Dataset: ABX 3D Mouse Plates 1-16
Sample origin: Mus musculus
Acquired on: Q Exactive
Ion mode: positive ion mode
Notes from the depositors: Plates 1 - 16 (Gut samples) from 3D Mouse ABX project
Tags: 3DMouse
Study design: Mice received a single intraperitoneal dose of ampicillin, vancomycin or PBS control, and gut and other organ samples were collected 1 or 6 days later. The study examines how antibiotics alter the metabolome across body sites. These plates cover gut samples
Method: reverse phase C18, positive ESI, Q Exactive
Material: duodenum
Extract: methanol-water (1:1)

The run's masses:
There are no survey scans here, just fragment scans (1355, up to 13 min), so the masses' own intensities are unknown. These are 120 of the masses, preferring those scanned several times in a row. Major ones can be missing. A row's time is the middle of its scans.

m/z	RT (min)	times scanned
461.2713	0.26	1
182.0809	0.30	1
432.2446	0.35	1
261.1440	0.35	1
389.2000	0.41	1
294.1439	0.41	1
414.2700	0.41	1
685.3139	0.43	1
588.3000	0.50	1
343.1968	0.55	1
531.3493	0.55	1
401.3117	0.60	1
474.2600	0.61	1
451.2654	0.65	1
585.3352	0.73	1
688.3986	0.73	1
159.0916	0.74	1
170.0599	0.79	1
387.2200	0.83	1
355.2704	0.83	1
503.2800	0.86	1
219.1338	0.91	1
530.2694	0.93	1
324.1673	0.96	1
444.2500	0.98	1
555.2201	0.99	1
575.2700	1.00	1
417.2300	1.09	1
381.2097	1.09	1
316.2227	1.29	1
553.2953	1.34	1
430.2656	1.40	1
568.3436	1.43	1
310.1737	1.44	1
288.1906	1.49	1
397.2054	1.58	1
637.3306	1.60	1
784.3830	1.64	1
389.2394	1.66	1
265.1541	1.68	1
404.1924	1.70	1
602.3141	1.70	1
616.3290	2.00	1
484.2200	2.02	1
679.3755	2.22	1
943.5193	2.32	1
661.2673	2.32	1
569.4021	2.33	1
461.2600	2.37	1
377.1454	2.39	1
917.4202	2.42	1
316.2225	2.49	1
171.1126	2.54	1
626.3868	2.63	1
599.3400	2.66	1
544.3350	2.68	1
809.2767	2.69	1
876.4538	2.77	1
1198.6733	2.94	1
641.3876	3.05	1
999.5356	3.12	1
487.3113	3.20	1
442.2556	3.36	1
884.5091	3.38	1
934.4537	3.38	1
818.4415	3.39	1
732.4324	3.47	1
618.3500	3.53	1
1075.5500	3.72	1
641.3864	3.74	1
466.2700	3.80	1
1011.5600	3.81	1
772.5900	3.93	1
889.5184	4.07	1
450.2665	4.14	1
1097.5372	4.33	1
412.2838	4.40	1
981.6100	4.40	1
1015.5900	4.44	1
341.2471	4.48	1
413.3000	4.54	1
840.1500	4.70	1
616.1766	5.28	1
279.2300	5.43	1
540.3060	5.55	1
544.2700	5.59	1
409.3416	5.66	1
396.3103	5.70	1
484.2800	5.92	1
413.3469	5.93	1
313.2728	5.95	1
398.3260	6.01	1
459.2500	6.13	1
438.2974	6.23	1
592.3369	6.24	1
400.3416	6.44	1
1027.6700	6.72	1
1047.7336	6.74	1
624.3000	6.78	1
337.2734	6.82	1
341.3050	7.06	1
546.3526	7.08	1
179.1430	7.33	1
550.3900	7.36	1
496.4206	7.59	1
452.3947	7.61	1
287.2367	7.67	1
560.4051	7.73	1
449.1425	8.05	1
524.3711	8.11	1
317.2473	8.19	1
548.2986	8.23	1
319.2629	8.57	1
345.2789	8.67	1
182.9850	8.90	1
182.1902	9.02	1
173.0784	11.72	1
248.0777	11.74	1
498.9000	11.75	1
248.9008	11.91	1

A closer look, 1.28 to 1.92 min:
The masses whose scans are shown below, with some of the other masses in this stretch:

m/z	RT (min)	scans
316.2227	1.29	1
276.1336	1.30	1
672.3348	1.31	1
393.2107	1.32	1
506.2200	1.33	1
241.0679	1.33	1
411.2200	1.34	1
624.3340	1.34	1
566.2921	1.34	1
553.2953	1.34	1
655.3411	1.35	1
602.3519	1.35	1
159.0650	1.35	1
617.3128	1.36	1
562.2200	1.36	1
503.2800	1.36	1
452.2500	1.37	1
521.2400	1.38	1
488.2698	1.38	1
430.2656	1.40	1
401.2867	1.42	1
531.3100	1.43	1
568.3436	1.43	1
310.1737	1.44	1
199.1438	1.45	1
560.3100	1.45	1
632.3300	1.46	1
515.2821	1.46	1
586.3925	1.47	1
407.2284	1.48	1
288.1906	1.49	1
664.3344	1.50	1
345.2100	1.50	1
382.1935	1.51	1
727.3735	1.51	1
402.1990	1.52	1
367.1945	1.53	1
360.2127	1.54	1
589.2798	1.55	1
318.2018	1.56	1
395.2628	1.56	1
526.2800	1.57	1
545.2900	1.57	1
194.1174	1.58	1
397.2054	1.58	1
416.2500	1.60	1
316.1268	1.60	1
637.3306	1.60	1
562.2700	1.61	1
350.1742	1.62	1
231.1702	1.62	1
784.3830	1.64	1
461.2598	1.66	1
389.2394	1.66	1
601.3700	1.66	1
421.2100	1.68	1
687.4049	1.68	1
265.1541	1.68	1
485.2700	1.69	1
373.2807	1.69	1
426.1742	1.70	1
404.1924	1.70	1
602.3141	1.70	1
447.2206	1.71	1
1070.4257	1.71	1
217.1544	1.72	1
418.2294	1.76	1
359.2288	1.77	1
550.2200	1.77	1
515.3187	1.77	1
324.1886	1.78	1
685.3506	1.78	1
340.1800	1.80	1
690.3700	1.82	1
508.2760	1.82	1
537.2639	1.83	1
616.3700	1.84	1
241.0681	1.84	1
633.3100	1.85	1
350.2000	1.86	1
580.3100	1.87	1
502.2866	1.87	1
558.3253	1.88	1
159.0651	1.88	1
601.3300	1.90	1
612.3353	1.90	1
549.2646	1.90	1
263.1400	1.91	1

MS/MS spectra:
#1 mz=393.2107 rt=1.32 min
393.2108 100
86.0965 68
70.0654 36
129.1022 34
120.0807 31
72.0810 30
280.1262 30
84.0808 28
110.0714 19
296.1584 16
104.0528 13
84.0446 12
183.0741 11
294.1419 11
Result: Tentative composition C17H30N4NaO5+. This ion alone may not settle the call. Confidence 0.82.
Peak formulas, by exact mass:
- 393.2108: C17H30N4NaO5+ (precursor)
- 296.1584: C12H23N3NaO4+
- 294.1419: C12H21N3NaO4+
- 280.1262: C11H19N3NaO4+
- 183.0741: C6H12N2NaO3+
- 120.0807: C8H10N+
- 110.0714: C5H8N3+
- 86.0965: C5H12N+
- 84.0808: C5H10N+
- 84.0446: C4H6NO+
- 72.0810: C4H10N+
- 70.0654: C4H8N+

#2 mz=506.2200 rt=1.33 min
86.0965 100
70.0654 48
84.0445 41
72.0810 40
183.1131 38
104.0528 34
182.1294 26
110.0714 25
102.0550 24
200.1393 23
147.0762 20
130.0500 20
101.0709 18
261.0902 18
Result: Fragments with one fitting formula: 147.0762 C5H11N2O3+, 130.0500 C5H8NO3+, 102.0550 C4H8NO2+, 101.0709 C4H9N2O+, 86.0965 C5H12N+, 84.0445 C4H6NO+, 72.0810 C4H10N+, 70.0654 C4H8N+. Often a marker: 86.0965 (leucine or isoleucine immonium), 84.0445 (glutamate or glutamine fragment), 70.0654 (proline immonium); isomers are possible.

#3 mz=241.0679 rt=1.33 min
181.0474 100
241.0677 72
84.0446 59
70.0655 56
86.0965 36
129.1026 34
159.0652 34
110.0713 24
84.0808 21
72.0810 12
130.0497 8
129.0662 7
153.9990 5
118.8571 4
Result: Precursor loses C2H4O2 to 181.0474. Fragments with one fitting formula: 130.0497 C5H8NO3+, 110.0713 C5H8N3+, 84.0446 C4H6NO+. Often a marker: 110.0713 (histidine immonium), 84.0446 (glutamate or glutamine fragment); isomers are possible. Candidate ion formulas, none certain: C7H9N6O4+ 0.13.

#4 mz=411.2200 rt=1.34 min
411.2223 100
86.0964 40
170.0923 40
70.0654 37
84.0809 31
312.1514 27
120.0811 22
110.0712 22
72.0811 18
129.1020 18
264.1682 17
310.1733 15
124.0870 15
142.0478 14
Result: Ion C17H32N4NaO6+, likely [M+Na]+ of C17H32N4O6; structure open. A better scan would help confirm this. Confidence 0.87.
Peak formulas, by exact mass:
- 411.2223: C17H32N4NaO6+ (precursor)
- 312.1514: C12H23N3NaO5+
- 310.1733: C13H25N3NaO4+
- 264.1682: C12H23N3NaO2+
- 170.0923: C7H12N3O2+
- 142.0478: C4H9NNaO3+
- 124.0870: C6H10N3+
- 120.0811: C8H10N+
- 110.0712: C5H8N3+
- 86.0964: C5H12N+
- 84.0809: C5H10N+
- 72.0811: C4H10N+
- 70.0654: C4H8N+

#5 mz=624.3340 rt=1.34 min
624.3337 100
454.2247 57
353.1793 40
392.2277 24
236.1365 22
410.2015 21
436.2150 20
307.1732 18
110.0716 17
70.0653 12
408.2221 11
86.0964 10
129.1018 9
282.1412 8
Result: Fragments with one fitting formula: 86.0964 C5H12N+, 70.0653 C4H8N+. Often a marker: 86.0964 (leucine or isoleucine immonium), 70.0653 (proline immonium); isomers are possible.

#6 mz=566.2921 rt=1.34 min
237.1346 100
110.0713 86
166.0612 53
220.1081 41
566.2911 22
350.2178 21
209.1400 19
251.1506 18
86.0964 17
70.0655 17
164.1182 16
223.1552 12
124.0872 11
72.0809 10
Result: Ion C25H40N7O8+, likely [M+H]+ of C25H39N7O8; structure open. Confidence 0.88. Class: Polypeptides. A better scan would help confirm this.
Peak formulas, by exact mass:
- 566.2911: C25H40N7O8+ (precursor)
- 251.1506: C12H19N4O2+
- 237.1346: C11H17N4O2+
- 223.1552: C11H19N4O+
- 220.1081: C11H14N3O2+
- 209.1400: C10H17N4O+
- 166.0612: C7H8N3O2+
- 164.1182: C9H14N3+
- 124.0872: C6H10N3+
- 110.0713: C5H8N3+
- 86.0964: C5H12N+
- 72.0809: C4H10N+
- 70.0655: C4H8N+

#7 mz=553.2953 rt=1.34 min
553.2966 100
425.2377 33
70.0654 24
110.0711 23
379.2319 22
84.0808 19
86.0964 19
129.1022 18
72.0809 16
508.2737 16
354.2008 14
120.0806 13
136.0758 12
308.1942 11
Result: Ion C23H42N6NaO8+, likely [M+Na]+ of C23H42N6O8; structure open. Confidence 0.93. Class: Carboxylic acids and derivatives. A better scan would help confirm this.
Peak formulas, by exact mass:
- 553.2966: C23H42N6NaO8+ (precursor)
- 508.2737: C22H39N5NaO7+
- 136.0758: C8H10NO+
- 120.0806: C8H10N+
- 110.0711: C5H8N3+
- 86.0964: C5H12N+
- 84.0808: C5H10N+
- 72.0809: C4H10N+
- 70.0654: C4H8N+

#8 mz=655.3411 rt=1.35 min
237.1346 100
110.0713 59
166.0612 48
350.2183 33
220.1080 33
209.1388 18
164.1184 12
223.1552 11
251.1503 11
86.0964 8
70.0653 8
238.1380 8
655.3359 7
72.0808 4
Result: Tentative composition C28H47N8O10+. Confidence 0.88. Class: Polypeptides.
Peak formulas, by exact mass:
- 655.3359: C28H47N8O10+ (precursor)
- 251.1503: C12H19N4O2+
- 237.1346: C11H17N4O2+
- 223.1552: C11H19N4O+
- 220.1080: C11H14N3O2+
- 166.0612: C7H8N3O2+
- 164.1184: C9H14N3+
- 110.0713: C5H8N3+
- 86.0964: C5H12N+
- 72.0808: C4H10N+
- 70.0653: C4H8N+

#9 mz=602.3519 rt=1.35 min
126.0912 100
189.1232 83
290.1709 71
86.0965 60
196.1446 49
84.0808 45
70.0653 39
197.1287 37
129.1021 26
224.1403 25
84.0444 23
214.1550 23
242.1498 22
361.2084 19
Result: Fragments with one fitting formula: 126.0912 C7H12NO+, 86.0965 C5H12N+, 84.0808 C5H10N+, 84.0444 C4H6NO+, 70.0653 C4H8N+. Often a marker: 86.0965 (leucine or isoleucine immonium), 84.0808 (lysine or pipecolate immonium), 84.0444 (glutamate or glutamine fragment); isomers are possible.

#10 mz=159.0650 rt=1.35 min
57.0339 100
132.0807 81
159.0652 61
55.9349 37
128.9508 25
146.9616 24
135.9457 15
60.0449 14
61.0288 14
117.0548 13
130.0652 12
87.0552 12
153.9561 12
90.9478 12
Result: Tentative composition C7H11O4+. May be an in-source fragment.

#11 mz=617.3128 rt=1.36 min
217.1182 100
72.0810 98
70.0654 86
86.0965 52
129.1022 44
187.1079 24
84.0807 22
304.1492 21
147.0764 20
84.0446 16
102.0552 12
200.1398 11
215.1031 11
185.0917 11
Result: Ion C26H45N6O11+, likely [M+H]+ of C26H44N6O11; structure open. A better scan would help confirm this. Confidence 0.85.
Peak formulas, by exact mass:
- 217.1182: C9H17N2O4+
- 200.1398: C9H18N3O2+
- 187.1079: C8H15N2O3+
- 185.0917: C8H13N2O3+
- 147.0764: C5H11N2O3+
- 102.0552: C4H8NO2+
- 86.0965: C5H12N+
- 84.0807: C5H10N+
- 84.0446: C4H6NO+
- 72.0810: C4H10N+
- 70.0654: C4H8N+
Structure candidates for C26H44N6O11 [M+H]+, most likely first:
- 14% CCC(C)C(NC(=O)C(CC(=O)O)NC(=O)C(CCC(=O)O)NC(=O)C(C)NC(C)=O)C(=O)NC(CCCCN)C(=O)O (in silico)
- 86% not listed

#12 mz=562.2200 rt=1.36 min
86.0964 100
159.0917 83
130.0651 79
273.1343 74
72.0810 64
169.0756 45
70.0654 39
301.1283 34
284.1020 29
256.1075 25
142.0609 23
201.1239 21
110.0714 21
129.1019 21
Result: Fragments with one fitting formula: 159.0917 C10H11N2+, 142.0609 C5H8N3O2+, 130.0651 C9H8N+, 110.0714 C5H8N3+, 86.0964 C5H12N+, 72.0810 C4H10N+, 70.0654 C4H8N+. Often a marker: 159.0917 (tryptophan immonium), 130.0651 (indole methylene), 110.0714 (histidine immonium); isomers are possible.

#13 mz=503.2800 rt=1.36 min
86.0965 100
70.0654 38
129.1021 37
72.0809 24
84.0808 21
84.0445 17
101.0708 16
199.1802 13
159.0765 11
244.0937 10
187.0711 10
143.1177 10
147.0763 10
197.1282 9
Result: Fragments with one fitting formula: 159.0765 C6H11N2O3+, 147.0763 C5H11N2O3+, 143.1177 C7H15N2O+, 101.0708 C4H9N2O+, 86.0965 C5H12N+, 84.0808 C5H10N+, 84.0445 C4H6NO+, 72.0809 C4H10N+, 70.0654 C4H8N+. Often a marker: 86.0965 (leucine or isoleucine immonium), 84.0808 (lysine or pipecolate immonium), 84.0445 (glutamate or glutamine fragment); isomers are possible.

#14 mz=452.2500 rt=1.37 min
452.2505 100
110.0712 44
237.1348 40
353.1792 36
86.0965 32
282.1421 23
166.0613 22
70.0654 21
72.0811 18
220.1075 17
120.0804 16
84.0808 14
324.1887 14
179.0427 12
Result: Ion C19H35N5NaO6+, likely [M+Na]+ of C19H35N5O6; structure open. Confidence 0.70.
Peak formulas, by exact mass:
- 452.2505: C19H35N5NaO6+ (precursor)
- 353.1792: C14H26N4NaO5+
- 237.1348: C11H17N4O2+
- 220.1075: C11H14N3O2+
- 179.0427: C6H8N2NaO3+
- 166.0613: C7H8N3O2+
- 120.0804: C8H10N+
- 110.0712: C5H8N3+
- 86.0965: C5H12N+
- 84.0808: C5H10N+
- 72.0811: C4H10N+
- 70.0654: C4H8N+

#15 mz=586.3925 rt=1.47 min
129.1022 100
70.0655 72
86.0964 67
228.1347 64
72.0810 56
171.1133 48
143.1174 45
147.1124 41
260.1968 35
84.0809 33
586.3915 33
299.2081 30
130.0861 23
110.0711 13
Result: [M+H]+ of C27H51N7O7; a weak lead is CCC(C)C(NC(=O)C(CC(C)C)NC(=O)CNC(=O)C(N)C(C)C)C(=O)NCC(=O)NC(CCCCN)C(=O)O or something close to it. Confidence 0.51.
Peak formulas, by exact mass:
- 586.3915: C27H52N7O7+ (precursor)
- 299.2081: C14H27N4O3+
- 260.1968: C12H26N3O3+
- 228.1347: C10H18N3O3+
- 171.1133: C8H15N2O2+
- 147.1124: C6H15N2O2+
- 143.1174: C7H15N2O+
- 130.0861: C6H12NO2+
- 110.0711: C5H8N3+
- 86.0964: C5H12N+
- 84.0809: C5H10N+
- 72.0810: C4H10N+
- 70.0655: C4H8N+

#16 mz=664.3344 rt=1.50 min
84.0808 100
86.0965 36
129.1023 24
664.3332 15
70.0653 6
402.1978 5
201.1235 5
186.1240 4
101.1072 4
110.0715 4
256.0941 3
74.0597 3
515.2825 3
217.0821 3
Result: Fragments with one fitting formula: 86.0965 C5H12N+, 84.0808 C5H10N+, 70.0653 C4H8N+. Often a marker: 86.0965 (leucine or isoleucine immonium), 84.0808 (lysine or pipecolate immonium); isomers are possible.

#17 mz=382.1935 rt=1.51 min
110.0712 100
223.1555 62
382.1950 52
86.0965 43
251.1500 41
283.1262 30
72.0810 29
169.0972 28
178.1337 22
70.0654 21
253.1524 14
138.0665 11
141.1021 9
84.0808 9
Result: Ion C16H29N3NaO6+, likely [M+Na]+ of C16H29N3O6; structure open. Confidence 0.93.
Peak formulas, by exact mass:
- 382.1950: C16H29N3NaO6+ (precursor)
- 283.1262: C11H20N2NaO5+
- 253.1524: C11H22N2NaO3+
- 251.1500: C11H23O6+
- 178.1337: C10H16N3+
- 169.0972: C8H13N2O2+
- 141.1021: C7H13N2O+
- 138.0665: C6H8N3O+
- 110.0712: C5H8N3+
- 86.0965: C5H12N+
- 84.0808: C5H10N+
- 72.0810: C4H10N+
- 70.0654: C4H8N+

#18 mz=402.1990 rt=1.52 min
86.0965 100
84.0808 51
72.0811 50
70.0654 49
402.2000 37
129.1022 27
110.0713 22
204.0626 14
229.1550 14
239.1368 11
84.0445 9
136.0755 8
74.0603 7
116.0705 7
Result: Ion C19H29N3NaO5+, likely [M+Na]+ of C19H29N3O5; structure open. This ion alone may not settle the call. Confidence 0.86.
Peak formulas, by exact mass:
- 402.2000: C19H29N3NaO5+ (precursor)
- 239.1368: C10H20N2NaO3+
- 229.1550: C11H21N2O3+
- 204.0626: C9H11NNaO3+
- 136.0755: C8H10NO+
- 116.0705: C5H10NO2+
- 110.0713: C5H8N3+
- 86.0965: C5H12N+
- 84.0808: C5H10N+
- 84.0445: C4H6NO+
- 74.0603: C3H8NO+
- 72.0811: C4H10N+
- 70.0654: C4H8N+

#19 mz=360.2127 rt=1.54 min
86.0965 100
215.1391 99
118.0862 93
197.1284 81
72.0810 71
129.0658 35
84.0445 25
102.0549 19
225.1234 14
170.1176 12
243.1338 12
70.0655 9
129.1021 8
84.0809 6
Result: Comes out with scan 17, and together they fit one molecule, C16H29N3O6, as [M+Na]+ there and [M+H]+ here. [M+H]+ of C16H29N3O6; a weak lead is Glu-Ile-Val, CCC(C)C(NC(=O)C(N)CCC(=O)O)C(=O)NC(C(=O)O)C(C)C or something close to it. Confidence 0.52. Class: Polypeptides.
Peak formulas, by exact mass:
- 243.1338: C11H19N2O4+
- 225.1234: C11H17N2O3+
- 215.1391: C10H19N2O3+
- 197.1284: C10H17N2O2+
- 170.1176: C9H16NO2+
- 129.0658: C5H9N2O2+
- 118.0862: C5H12NO2+
- 102.0549: C4H8NO2+
- 86.0965: C5H12N+
- 84.0809: C5H10N+
- 84.0445: C4H6NO+
- 72.0810: C4H10N+
- 70.0655: C4H8N+
Structure candidates for C16H29N3O6 [M+H]+, most likely first:
- 34% Glu-Ile-Val, CCC(C)C(NC(=O)C(N)CCC(=O)O)C(=O)NC(C(=O)O)C(C)C
- 9% Glu-Leu-Val, CC(C)CC(NC(=O)C(N)CCC(=O)O)C(=O)NC(C(=O)O)C(C)C
- 57% not listed

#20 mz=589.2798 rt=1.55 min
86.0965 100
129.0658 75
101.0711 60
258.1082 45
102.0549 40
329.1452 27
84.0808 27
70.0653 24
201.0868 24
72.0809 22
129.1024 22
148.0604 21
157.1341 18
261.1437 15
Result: Ion C24H41N6O11+, likely [M+H]+ of C24H40N6O11; structure open. Confidence 0.89. Class: Carboxylic acids and derivatives.
Peak formulas, by exact mass:
- 261.1437: C11H21N2O5+
- 258.1082: C10H16N3O5+
- 201.0868: C8H13N2O4+
- 157.1341: C8H17N2O+
- 148.0604: C5H10NO4+
- 129.0658: C5H9N2O2+
- 102.0549: C4H8NO2+
- 101.0711: C4H9N2O+
- 86.0965: C5H12N+
- 84.0808: C5H10N+
- 72.0809: C4H10N+
- 70.0653: C4H8N+

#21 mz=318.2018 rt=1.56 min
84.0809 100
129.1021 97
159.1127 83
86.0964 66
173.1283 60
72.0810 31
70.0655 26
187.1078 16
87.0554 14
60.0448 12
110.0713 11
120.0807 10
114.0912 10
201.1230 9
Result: Ion C14H28N3O5+, likely [M+H]+ of C14H27N3O5; structure open. Confidence 0.93. Class: Carboxylic acids and derivatives.
Peak formulas, by exact mass:
- 201.1230: C9H17N2O3+
- 187.1078: C8H15N2O3+
- 173.1283: C8H17N2O2+
- 159.1127: C7H15N2O2+
- 120.0807: C8H10N+
- 114.0912: C6H12NO+
- 110.0713: C5H8N3+
- 87.0554: C3H7N2O+
- 86.0964: C5H12N+
- 84.0809: C5H10N+
- 72.0810: C4H10N+
- 70.0655: C4H8N+
- 60.0448: C2H6NO+
Structure candidates for C14H27N3O5 [M+H]+, most likely first:
- 20% Ser-Val-Ile, CCC(C)C(NC(=O)C(NC(=O)C(N)CO)C(C)C)C(=O)O
- 15% Ser-Val-Leu, CC(C)CC(NC(=O)C(NC(=O)C(N)CO)C(C)C)C(=O)O
- 7% Ser-Leu-Val, CC(C)CC(NC(=O)C(N)CO)C(=O)NC(C(=O)O)C(C)C
- 58% not listed

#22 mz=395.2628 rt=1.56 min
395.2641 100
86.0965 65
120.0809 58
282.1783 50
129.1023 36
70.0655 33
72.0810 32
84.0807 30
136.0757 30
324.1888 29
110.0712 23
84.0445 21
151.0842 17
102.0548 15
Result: Tentative composition C18H36N4NaO4+. Confidence 0.68.
Peak formulas, by exact mass:
- 395.2641: C18H36N4NaO4+ (precursor)
- 324.1888: C14H27N3NaO4+
- 282.1783: C12H25N3NaO3+
- 151.0842: C6H12N2NaO+
- 136.0757: C8H10NO+
- 120.0809: C8H10N+
- 110.0712: C5H8N3+
- 102.0548: C4H8NO2+
- 86.0965: C5H12N+
- 84.0807: C5H10N+
- 84.0445: C4H6NO+
- 72.0810: C4H10N+
- 70.0655: C4H8N+

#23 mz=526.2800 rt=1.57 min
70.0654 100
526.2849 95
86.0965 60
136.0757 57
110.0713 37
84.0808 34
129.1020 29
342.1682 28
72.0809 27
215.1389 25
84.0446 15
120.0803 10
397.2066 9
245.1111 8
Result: Fragments with one fitting formula: 136.0757 C8H10NO+, 120.0803 C8H10N+, 110.0713 C5H8N3+, 86.0965 C5H12N+, 84.0808 C5H10N+, 84.0446 C4H6NO+, 72.0809 C4H10N+, 70.0654 C4H8N+. Often a marker: 136.0757 (tyrosine immonium), 110.0713 (histidine immonium), 86.0965 (leucine or isoleucine immonium); isomers are possible.

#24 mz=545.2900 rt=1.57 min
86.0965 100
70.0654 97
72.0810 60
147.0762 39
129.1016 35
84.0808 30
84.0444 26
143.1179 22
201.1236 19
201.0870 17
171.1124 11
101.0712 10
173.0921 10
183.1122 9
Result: Fragments with one fitting formula: 173.0921 C7H13N2O3+, 147.0762 C5H11N2O3+, 143.1179 C7H15N2O+, 101.0712 C4H9N2O+, 86.0965 C5H12N+, 84.0808 C5H10N+, 84.0444 C4H6NO+, 72.0810 C4H10N+, 70.0654 C4H8N+. Often a marker: 86.0965 (leucine or isoleucine immonium), 84.0808 (lysine or pipecolate immonium), 84.0444 (glutamate or glutamine fragment); isomers are possible.

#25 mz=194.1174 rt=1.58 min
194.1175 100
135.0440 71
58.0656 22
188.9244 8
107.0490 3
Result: Tentatively (4-carboxyphenyl)methyl-trimethylazanium, C[N+](C)(C)Cc1ccc(C(=O)O)cc1 (C11H16NO2, [M]+). Confidence 0.57.
Peak formulas, by exact mass:
- 194.1175: C11H16NO2+ (precursor)
- 135.0440: C8H7O2+
- 107.0490: C7H7O+
- 58.0656: C3H8N+
Structure candidates for C11H16NO2 [M]+, most likely first:
- 57% (4-carboxyphenyl)methyl-trimethylazanium, C[N+](C)(C)Cc1ccc(C(=O)O)cc1
- 6% (3-carboxyphenyl)methyl-trimethylazanium, C[N+](C)(C)Cc1cccc(C(=O)O)c1
- 37% not listed

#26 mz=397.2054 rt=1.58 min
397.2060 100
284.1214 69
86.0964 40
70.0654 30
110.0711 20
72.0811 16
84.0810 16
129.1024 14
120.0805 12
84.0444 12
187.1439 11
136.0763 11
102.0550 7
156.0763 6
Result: Ion C16H30N4NaO6+, likely [M+Na]+ of C16H30N4O6; structure open. This ion alone may not settle the call. Confidence 0.87.
Peak formulas, by exact mass:
- 397.2060: C16H30N4NaO6+ (precursor)
- 284.1214: C10H19N3NaO5+
- 187.1439: C9H19N2O2+
- 156.0763: C6H10N3O2+
- 136.0763: C8H10NO+
- 120.0805: C8H10N+
- 110.0711: C5H8N3+
- 102.0550: C4H8NO2+
- 86.0964: C5H12N+
- 84.0810: C5H10N+
- 84.0444: C4H6NO+
- 72.0811: C4H10N+
- 70.0654: C4H8N+

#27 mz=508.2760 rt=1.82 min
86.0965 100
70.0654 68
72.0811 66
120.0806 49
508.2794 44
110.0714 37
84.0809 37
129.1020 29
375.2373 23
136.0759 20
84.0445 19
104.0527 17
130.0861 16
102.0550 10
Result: The ion is C24H38N5O7+. This ion alone may not settle the call. Confidence 0.95.
Peak formulas, by exact mass:
- 508.2794: C24H38N5O7+ (precursor)
- 136.0759: C8H10NO+
- 130.0861: C6H12NO2+
- 120.0806: C8H10N+
- 110.0714: C5H8N3+
- 102.0550: C4H8NO2+
- 86.0965: C5H12N+
- 84.0809: C5H10N+
- 84.0445: C4H6NO+
- 72.0811: C4H10N+
- 70.0654: C4H8N+

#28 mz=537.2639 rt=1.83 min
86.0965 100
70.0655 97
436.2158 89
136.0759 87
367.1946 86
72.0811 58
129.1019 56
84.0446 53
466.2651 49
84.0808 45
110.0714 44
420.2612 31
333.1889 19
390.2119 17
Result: Fragments with one fitting formula: 136.0759 C8H10NO+, 110.0714 C5H8N3+, 86.0965 C5H12N+, 84.0808 C5H10N+, 84.0446 C4H6NO+, 72.0811 C4H10N+, 70.0655 C4H8N+. Often a marker: 136.0759 (tyrosine immonium), 110.0714 (histidine immonium), 86.0965 (leucine or isoleucine immonium); isomers are possible.

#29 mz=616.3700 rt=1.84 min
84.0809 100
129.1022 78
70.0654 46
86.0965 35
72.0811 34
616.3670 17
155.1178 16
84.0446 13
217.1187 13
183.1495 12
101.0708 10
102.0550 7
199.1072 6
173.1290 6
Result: Tentative composition C27H50N7O9+. Confidence 0.59.
Peak formulas, by exact mass:
- 616.3670: C27H50N7O9+ (precursor)
- 199.1072: C9H15N2O3+
- 183.1495: C10H19N2O+
- 173.1290: C8H17N2O2+
- 155.1178: C8H15N2O+
- 102.0550: C4H8NO2+
- 101.0708: C4H9N2O+
- 86.0965: C5H12N+
- 84.0809: C5H10N+
- 84.0446: C4H6NO+
- 72.0811: C4H10N+
- 70.0654: C4H8N+

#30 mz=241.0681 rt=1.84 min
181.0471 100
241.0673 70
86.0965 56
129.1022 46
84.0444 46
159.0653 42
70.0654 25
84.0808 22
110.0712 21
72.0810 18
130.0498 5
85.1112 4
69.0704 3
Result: Precursor loses C2H4O2 to 181.0471. Fragments with one fitting formula: 159.0653 C7H11O4+, 130.0498 C5H8NO3+, 110.0712 C5H8N3+, 84.0444 C4H6NO+, 70.0654 C4H8N+. Often a marker: 110.0712 (histidine immonium), 84.0444 (glutamate or glutamine fragment), 70.0654 (proline immonium); isomers are possible.

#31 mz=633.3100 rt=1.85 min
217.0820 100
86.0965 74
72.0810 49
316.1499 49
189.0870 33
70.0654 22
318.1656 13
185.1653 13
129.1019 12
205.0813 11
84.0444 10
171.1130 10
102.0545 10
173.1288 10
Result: Tentative composition C26H45N6O12+. Confidence 0.67.
Peak formulas, by exact mass:
- 318.1656: C13H24N3O6+
- 316.1499: C13H22N3O6+
- 217.0820: C8H13N2O5+
- 205.0813: C7H13N2O5+
- 189.0870: C7H13N2O4+
- 185.1653: C10H21N2O+
- 173.1288: C8H17N2O2+
- 171.1130: C8H15N2O2+
- 102.0545: C4H8NO2+
- 86.0965: C5H12N+
- 84.0444: C4H6NO+
- 72.0810: C4H10N+
- 70.0654: C4H8N+

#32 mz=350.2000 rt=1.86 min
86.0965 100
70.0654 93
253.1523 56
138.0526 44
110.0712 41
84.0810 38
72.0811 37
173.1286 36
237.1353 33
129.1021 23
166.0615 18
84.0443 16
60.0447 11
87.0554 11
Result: Fragments with one fitting formula: 110.0712 C5H8N3+, 87.0554 C3H7N2O+, 86.0965 C5H12N+, 84.0810 C5H10N+, 84.0443 C4H6NO+, 72.0811 C4H10N+, 70.0654 C4H8N+, 60.0447 C2H6NO+. Often a marker: 110.0712 (histidine immonium), 86.0965 (leucine or isoleucine immonium), 84.0810 (lysine or pipecolate immonium); isomers are possible.

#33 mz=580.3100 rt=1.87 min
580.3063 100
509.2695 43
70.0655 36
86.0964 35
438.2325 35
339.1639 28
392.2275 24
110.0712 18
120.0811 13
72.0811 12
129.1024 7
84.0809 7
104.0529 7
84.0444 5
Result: Fragments with one fitting formula: 120.0811 C8H10N+, 110.0712 C5H8N3+, 86.0964 C5H12N+, 84.0809 C5H10N+, 84.0444 C4H6NO+, 72.0811 C4H10N+, 70.0655 C4H8N+. Often a marker: 120.0811 (phenylalanine immonium), 110.0712 (histidine immonium), 86.0964 (leucine or isoleucine immonium); isomers are possible.

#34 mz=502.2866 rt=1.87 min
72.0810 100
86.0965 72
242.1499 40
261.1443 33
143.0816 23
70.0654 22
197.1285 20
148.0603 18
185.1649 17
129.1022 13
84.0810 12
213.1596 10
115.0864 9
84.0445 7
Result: Tentative composition C22H40N5O8+. Confidence 0.66.
Peak formulas, by exact mass:
- 261.1443: C11H21N2O5+
- 242.1499: C11H20N3O3+
- 213.1596: C11H21N2O2+
- 197.1285: C10H17N2O2+
- 185.1649: C10H21N2O+
- 148.0603: C5H10NO4+
- 143.0816: C6H11N2O2+
- 115.0864: C5H11N2O+
- 86.0965: C5H12N+
- 84.0810: C5H10N+
- 84.0445: C4H6NO+
- 72.0810: C4H10N+
- 70.0654: C4H8N+

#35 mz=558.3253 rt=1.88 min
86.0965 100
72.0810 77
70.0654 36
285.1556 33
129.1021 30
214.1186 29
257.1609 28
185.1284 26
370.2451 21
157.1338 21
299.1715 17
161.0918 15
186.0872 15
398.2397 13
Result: Fragments with one fitting formula: 161.0918 C6H13N2O3+, 157.1338 C8H17N2O+, 86.0965 C5H12N+, 72.0810 C4H10N+, 70.0654 C4H8N+. Often a marker: 86.0965 (leucine or isoleucine immonium), 70.0654 (proline immonium); isomers are possible.

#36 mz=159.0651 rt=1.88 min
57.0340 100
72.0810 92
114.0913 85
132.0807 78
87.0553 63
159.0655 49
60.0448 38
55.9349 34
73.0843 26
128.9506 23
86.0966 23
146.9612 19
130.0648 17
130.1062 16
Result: Fragments with one fitting formula: 87.0553 C3H7N2O+, 57.0340 C3H5O+.

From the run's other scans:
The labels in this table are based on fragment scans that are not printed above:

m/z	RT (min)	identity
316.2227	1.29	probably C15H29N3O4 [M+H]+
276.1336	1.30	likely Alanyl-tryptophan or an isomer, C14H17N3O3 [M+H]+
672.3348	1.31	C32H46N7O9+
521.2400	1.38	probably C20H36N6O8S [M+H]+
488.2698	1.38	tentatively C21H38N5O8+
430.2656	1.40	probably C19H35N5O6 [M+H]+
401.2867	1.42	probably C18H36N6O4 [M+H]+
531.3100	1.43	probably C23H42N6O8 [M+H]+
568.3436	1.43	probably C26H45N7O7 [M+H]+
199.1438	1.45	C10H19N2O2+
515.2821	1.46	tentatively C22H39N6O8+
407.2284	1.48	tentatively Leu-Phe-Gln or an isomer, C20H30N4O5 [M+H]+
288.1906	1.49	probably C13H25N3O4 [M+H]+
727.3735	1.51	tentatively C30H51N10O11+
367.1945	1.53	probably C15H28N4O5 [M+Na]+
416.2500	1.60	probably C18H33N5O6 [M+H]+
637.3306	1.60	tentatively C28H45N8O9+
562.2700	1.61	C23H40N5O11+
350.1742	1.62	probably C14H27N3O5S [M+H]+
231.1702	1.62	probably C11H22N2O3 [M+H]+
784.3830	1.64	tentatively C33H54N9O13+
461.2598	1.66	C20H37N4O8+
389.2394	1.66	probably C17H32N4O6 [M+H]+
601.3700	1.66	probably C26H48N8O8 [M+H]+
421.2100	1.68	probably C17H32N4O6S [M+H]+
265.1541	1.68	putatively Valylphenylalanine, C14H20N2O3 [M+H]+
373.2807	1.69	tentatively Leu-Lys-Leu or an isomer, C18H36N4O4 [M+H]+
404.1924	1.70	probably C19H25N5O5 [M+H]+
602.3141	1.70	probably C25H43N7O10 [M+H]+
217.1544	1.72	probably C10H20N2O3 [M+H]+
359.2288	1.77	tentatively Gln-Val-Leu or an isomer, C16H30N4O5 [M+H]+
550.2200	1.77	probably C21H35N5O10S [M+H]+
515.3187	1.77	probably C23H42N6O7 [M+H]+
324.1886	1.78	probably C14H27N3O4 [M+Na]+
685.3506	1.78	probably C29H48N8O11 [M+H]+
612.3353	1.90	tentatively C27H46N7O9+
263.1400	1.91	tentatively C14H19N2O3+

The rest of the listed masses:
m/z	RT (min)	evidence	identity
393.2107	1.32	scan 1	tentatively C17H30N4NaO5+
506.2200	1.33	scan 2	unlabelled
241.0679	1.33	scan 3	unlabelled
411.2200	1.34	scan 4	probably C17H32N4O6 [M+Na]+
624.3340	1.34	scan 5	unlabelled
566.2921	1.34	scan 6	probably C25H39N7O8 [M+H]+
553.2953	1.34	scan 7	probably C23H42N6O8 [M+Na]+
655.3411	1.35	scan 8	tentatively C28H47N8O10+
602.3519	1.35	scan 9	unlabelled
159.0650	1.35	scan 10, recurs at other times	tentatively C7H11O4+ (perhaps background, or a peak's tail)
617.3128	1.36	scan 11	probably C26H44N6O11 [M+H]+
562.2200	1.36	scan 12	unlabelled
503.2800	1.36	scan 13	unlabelled
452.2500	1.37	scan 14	probably C19H35N5O6 [M+Na]+
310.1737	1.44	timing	probably [M+Na]+ of the molecule that gives 288.1906 (C13H25N3O4)
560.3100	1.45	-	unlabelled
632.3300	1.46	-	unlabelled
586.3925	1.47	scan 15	tentatively CCC(C)C(NC(=O)C(CC(C)C)NC(=O)CNC(=O)C(N)C(C)C)C(=O)NCC(=O)NC(CCCCN)C(=O)O or an isomer, C27H51N7O7 [M+H]+
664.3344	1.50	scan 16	unlabelled
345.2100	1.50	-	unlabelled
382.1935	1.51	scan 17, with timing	probably [M+Na]+ of the molecule that gives 360.2127 (tentatively Glu-Ile-Val or an isomer)
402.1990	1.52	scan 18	probably C19H29N3O5 [M+Na]+
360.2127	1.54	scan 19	tentatively Glu-Ile-Val or an isomer, C16H29N3O6 [M+H]+
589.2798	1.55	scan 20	probably C24H40N6O11 [M+H]+
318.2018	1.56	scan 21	probably C14H27N3O5 [M+H]+
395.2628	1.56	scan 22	tentatively C18H36N4NaO4+
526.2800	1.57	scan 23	unlabelled
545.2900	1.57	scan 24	unlabelled
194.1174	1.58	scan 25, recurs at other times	tentatively (4-carboxyphenyl)methyl-trimethylazanium, C11H16NO2 [M]+, usually a lab contaminant (perhaps background, or a peak's tail)
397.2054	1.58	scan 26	probably C16H30N4O6 [M+Na]+
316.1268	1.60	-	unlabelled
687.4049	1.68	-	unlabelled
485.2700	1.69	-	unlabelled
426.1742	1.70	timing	probably [M+Na]+ of the molecule that gives 404.1924 (C19H25N5O5)
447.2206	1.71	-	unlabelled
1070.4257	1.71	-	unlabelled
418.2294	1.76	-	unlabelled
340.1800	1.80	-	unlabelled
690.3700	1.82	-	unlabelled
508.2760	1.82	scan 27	probably C24H38N5O7+
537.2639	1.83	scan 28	unlabelled
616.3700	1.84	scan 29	tentatively C27H50N7O9+
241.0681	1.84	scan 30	unlabelled
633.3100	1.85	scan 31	tentatively C26H45N6O12+
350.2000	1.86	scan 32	unlabelled
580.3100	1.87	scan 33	unlabelled
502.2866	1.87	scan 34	tentatively C22H40N5O8+
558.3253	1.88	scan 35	unlabelled
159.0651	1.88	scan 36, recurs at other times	unlabelled (perhaps background, or a peak's tail)
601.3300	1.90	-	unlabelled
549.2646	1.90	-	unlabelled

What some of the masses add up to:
- At 1.49 min, 2 masses probably come from one molecule, C13H25N3O4: 288.1906 [M+H]+ and 310.1737 [M+Na]+.
- At 1.54 min, 2 masses probably come from one molecule, tentatively Glu-Ile-Val or an isomer (C16H29N3O6): 360.2127 [M+H]+ and 382.1935 [M+Na]+.
- At 1.70 min, 2 masses probably come from one molecule, C19H25N5O5: 404.1924 [M+H]+ and 426.1742 [M+Na]+.